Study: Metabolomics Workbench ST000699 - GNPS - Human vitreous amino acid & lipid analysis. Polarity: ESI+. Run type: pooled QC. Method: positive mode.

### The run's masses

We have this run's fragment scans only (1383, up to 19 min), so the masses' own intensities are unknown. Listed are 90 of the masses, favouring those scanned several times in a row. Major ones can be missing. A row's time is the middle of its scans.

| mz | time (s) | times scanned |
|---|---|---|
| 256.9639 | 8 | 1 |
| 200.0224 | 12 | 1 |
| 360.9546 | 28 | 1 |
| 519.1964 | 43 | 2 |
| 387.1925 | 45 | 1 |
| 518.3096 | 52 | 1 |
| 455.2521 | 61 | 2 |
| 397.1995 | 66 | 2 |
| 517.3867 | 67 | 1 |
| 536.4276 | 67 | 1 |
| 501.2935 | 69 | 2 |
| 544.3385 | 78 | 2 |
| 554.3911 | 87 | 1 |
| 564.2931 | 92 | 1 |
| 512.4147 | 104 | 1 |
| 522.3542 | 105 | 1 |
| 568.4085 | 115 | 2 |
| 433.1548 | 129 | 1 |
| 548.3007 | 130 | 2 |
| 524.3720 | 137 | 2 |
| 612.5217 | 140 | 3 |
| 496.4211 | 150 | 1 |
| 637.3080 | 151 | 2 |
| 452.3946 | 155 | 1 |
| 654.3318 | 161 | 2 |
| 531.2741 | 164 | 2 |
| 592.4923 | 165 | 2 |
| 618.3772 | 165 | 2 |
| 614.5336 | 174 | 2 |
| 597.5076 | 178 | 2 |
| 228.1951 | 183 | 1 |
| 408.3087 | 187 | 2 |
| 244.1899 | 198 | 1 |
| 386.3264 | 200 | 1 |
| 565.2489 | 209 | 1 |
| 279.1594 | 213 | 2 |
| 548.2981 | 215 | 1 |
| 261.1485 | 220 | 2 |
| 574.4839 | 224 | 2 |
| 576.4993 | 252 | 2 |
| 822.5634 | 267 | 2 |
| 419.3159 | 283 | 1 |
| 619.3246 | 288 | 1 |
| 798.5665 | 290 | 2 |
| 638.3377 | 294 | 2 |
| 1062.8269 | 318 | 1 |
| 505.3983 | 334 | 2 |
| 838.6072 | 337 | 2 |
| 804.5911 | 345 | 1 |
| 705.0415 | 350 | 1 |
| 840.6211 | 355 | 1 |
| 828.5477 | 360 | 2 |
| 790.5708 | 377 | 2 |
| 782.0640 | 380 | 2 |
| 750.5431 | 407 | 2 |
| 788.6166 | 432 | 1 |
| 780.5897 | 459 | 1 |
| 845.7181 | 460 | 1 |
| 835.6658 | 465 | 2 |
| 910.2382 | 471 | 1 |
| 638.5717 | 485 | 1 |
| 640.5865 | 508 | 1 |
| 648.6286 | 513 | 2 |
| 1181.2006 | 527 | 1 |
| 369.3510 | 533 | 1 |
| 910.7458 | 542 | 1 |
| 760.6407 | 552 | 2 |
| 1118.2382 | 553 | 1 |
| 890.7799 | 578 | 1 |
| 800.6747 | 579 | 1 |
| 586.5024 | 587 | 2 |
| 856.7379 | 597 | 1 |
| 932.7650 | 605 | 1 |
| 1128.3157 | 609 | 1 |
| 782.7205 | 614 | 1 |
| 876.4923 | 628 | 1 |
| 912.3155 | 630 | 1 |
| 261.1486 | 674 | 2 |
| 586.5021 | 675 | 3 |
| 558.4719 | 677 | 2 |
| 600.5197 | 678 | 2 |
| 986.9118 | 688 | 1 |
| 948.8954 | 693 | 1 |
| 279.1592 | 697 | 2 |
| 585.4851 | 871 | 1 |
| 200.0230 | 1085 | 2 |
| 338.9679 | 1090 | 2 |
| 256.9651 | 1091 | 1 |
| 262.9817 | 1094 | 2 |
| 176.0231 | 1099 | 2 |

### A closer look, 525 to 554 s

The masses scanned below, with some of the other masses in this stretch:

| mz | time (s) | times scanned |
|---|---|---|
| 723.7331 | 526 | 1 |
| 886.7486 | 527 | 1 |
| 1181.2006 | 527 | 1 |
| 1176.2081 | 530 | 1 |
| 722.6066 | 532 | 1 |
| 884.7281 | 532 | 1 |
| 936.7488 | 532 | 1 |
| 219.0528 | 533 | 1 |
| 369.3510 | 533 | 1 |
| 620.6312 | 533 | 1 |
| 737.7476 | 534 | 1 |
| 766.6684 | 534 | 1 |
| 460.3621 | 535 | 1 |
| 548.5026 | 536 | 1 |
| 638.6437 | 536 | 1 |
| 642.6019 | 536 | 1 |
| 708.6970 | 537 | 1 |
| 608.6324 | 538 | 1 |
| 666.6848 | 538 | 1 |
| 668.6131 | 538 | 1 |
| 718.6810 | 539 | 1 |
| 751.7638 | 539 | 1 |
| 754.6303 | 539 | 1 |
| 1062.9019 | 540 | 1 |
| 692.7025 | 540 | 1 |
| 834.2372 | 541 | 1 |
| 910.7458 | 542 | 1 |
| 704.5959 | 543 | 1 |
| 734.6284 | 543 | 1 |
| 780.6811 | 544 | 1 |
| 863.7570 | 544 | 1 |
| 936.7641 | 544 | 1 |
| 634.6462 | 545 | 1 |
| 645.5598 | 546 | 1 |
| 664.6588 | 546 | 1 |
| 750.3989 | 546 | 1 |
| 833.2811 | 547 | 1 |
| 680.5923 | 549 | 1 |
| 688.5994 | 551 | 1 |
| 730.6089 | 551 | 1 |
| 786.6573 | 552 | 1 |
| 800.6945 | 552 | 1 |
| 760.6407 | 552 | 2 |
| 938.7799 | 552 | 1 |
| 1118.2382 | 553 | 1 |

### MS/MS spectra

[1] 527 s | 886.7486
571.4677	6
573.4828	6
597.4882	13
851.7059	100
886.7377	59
Composition C55H100NO7+; not identified further.

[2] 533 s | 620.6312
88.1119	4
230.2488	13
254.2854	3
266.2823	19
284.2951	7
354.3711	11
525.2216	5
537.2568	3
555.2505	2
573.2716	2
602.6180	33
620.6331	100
Composition C41H82NO2+; not identified further. A better scan would help confirm this.

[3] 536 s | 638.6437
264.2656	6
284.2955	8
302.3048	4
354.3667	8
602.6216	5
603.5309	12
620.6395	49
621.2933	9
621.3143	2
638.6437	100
Composition C41H84NO3+; not identified further. A better scan would help confirm this.

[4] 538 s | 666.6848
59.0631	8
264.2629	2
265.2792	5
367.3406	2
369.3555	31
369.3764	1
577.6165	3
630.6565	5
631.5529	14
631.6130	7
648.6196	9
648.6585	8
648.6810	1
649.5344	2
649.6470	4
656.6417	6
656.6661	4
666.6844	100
Reads as inorganic or metal-containing ion. A better scan would help confirm this.

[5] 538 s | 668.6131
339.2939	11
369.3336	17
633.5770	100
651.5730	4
Tentative composition C41H82NO5+. A better scan would help confirm this.

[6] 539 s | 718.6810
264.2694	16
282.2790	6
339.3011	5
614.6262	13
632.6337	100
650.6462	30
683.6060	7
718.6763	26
Ranked ion formulas (unconfirmed): C45H88N3O3+, score 0.12.

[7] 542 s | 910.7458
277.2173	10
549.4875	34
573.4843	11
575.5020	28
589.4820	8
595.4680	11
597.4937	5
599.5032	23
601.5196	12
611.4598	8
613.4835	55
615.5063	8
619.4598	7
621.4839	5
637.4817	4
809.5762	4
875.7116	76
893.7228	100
Ion C57H100NO7+, likely [M+NH4]+ of C57H96O7; structure open.
Peak formulas, by exact mass: 277.2173 C18H29O2+ | 549.4875 C35H65O4+ | 573.4843 C37H65O4+ | 575.5020 C37H67O4+ | 589.4820 C37H65O5+ | 599.5032 C39H67O4+ | 601.5196 C39H69O4+ | 613.4835 C39H65O5+ | 619.4598 C37H63O7+ | 637.4817 C41H65O5+ | 875.7116 C57H95O6+ (loss of H2O + NH3) | 893.7228 C57H97O7+ (loss of NH3)

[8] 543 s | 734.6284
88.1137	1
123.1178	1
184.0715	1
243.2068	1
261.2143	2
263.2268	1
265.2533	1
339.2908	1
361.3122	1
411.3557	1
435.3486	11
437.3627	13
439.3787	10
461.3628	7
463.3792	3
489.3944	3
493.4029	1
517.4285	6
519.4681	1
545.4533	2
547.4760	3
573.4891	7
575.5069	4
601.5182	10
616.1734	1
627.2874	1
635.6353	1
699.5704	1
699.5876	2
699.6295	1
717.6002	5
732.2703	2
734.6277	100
Lipid: TG 42:3 (C45H80O6, [M+NH4]+).
Peak formulas, by exact mass: 123.1178 C9H15+ | 265.2533 C18H33O+ | 339.2908 C21H39O3+ | 361.3122 C24H41O2+ | 435.3486 C27H47O4+ | 437.3627 C27H49O4+ | 439.3787 C27H51O4+ | 461.3628 C29H49O4+ | 463.3792 C29H51O4+ | 489.3944 C31H53O4+ | 517.4285 C33H57O4+ | 545.4533 C35H61O4+ | 547.4760 C35H63O4+ | 573.4891 C37H65O4+ | 575.5069 C37H67O4+ | 601.5182 C39H69O4+ | 635.6353 C42H83O3+ (loss of C3HNO3) | 717.6002 C45H81O6+ (loss of NH3) | 734.6277 precursor

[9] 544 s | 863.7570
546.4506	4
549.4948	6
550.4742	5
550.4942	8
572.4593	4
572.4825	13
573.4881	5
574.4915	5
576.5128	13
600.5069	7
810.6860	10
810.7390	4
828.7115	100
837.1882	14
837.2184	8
Tentative composition C53H100NO7+. What was isolated is the M+1 isotope of that ion.

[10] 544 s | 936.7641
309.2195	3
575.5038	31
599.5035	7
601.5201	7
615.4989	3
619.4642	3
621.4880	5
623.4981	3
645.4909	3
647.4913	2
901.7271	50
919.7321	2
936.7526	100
Tentative composition C59H102NO7+.
Peak formulas, by exact mass: 309.2195 C22H29O+ | 575.5038 C37H67O4+ | 599.5035 C39H67O4+ | 601.5201 C39H69O4+ | 615.4989 C39H67O5+ | 621.4880 C41H65O4+ | 647.4913 C39H67O7+ | 901.7271 C59H97O6+ (loss of H2O + NH3)

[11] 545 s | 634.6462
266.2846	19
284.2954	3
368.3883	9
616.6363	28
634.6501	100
Composition C42H84NO2+; not identified further.
Peak formulas, by exact mass: 266.2846 C18H36N+ | 284.2954 C18H38NO+ | 368.3883 C24H50NO+ | 616.6363 C42H82NO+ (loss of H2O) | 634.6501 precursor

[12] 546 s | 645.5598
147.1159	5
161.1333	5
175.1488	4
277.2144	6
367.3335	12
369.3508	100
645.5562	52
A weak lead: CE 18:4, C45H72O2, [M+H]+.
Peak formulas, by exact mass: 147.1159 C11H15+ | 161.1333 C12H17+ | 175.1488 C13H19+ | 369.3508 C27H45+ | 645.5562 precursor

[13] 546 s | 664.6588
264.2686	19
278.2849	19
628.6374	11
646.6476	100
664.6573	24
Ion C43H86NO3+, likely [M+H]+ of C43H85NO3; structure open. Class: Sphingolipids.
Peak formulas, by exact mass: 264.2686 C18H34N+ | 278.2849 C19H36N+ | 628.6374 C43H82NO+ (loss of 2 H2O) | 646.6476 C43H84NO2+ (loss of H2O) | 664.6573 precursor

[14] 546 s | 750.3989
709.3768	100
Ranked ion formulas (unconfirmed): C46H56NO8+, score 0.10.

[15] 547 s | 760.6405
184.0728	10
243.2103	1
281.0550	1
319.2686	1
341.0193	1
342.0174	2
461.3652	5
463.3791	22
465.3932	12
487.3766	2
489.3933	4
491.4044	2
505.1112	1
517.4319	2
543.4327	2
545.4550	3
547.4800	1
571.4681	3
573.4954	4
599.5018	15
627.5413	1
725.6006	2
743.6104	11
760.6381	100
Level 4: C47H86NO6+.
Peak formulas, by exact mass: 243.2103 C18H27+ | 461.3652 C29H49O4+ | 463.3791 C29H51O4+ | 465.3932 C29H53O4+ | 487.3766 C31H51O4+ | 489.3933 C31H53O4+ | 545.4550 C35H61O4+ | 599.5018 C39H67O4+ | 760.6381 precursor

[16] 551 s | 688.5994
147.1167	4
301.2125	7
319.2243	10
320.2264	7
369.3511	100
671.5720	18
Level 3: CE 20:5 | C47H74O2 | [M+NH4]+.
Peak formulas, by exact mass: 147.1167 C11H15+ | 369.3511 C27H45+

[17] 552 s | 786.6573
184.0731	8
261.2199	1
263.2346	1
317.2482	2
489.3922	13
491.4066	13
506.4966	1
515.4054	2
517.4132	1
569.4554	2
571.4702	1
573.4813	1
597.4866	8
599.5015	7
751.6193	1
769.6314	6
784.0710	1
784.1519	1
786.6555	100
[M+NH4]+ of TG 46:5, C49H84O6 (rule-based lipid annotation).
Peak formulas, by exact mass: 261.2199 C18H29O+ | 317.2482 C21H33O2+ | 489.3922 C31H53O4+ | 491.4066 C31H55O4+ | 506.4966 C33H64NO2+ | 569.4554 C37H61O4+ | 571.4702 C37H63O4+ | 597.4866 C39H65O4+ | 599.5015 C39H67O4+ | 751.6193 C49H83O5+ (loss of H2O + NH3) | 769.6314 C49H85O6+ (loss of NH3) | 786.6555 precursor

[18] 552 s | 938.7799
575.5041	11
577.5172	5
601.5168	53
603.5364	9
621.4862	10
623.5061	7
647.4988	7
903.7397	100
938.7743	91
Tentative composition C57H105NNaO7+. Another ion of the same compound would help confirm this.
Peak formulas, by exact mass: 621.4862 C39H66NaO4+ | 938.7743 precursor

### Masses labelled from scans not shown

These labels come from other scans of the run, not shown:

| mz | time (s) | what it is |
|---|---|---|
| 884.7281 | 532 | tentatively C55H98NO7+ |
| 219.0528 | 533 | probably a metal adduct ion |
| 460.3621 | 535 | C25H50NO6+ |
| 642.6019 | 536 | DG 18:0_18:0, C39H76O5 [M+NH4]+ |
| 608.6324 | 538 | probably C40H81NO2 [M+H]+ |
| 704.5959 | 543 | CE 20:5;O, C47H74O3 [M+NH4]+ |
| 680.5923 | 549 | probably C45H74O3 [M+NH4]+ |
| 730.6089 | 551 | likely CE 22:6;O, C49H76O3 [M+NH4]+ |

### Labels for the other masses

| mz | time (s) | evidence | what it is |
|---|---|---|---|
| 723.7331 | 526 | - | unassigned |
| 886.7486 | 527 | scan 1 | probably C55H100NO7+ |
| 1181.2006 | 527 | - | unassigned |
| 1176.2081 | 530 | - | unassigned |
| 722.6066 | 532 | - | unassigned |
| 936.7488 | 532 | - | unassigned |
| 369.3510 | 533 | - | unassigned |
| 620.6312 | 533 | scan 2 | probably C41H82NO2+ |
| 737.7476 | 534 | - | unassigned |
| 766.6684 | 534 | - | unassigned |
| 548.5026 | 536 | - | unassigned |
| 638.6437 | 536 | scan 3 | probably C41H84NO3+ |
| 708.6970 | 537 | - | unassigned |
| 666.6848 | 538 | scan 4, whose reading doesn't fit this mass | unassigned |
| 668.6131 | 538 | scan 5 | tentatively C41H82NO5+ |
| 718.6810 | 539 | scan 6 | unassigned |
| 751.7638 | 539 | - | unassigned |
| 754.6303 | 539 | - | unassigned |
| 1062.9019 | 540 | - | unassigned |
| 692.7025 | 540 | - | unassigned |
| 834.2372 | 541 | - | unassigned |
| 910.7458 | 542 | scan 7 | probably C57H96O7 [M+NH4]+ |
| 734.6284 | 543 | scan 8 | TG 42:3, C45H80O6 [M+NH4]+ |
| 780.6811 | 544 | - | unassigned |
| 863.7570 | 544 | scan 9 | perhaps an isotope peak of C53H100NO7+ |
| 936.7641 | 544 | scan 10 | tentatively C59H102NO7+ |
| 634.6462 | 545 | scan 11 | C42H84NO2+ |
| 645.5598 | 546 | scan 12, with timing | tentatively CE 18:4, C45H72O2 [M+H]+, though it may just be [M+H-H2O]+ of the molecule that gives 680.5923 (C45H74O3) |
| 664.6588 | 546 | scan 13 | probably C43H85NO3 [M+H]+ |
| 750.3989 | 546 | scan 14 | unassigned |
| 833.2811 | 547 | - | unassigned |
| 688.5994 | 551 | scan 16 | CE 20:5, C47H74O2 [M+NH4]+ |
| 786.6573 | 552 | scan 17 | TG 46:5, C49H84O6 [M+NH4]+ |
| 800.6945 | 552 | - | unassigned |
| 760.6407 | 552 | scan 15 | C47H86NO6+ |
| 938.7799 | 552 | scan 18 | tentatively C57H105NNaO7+ |
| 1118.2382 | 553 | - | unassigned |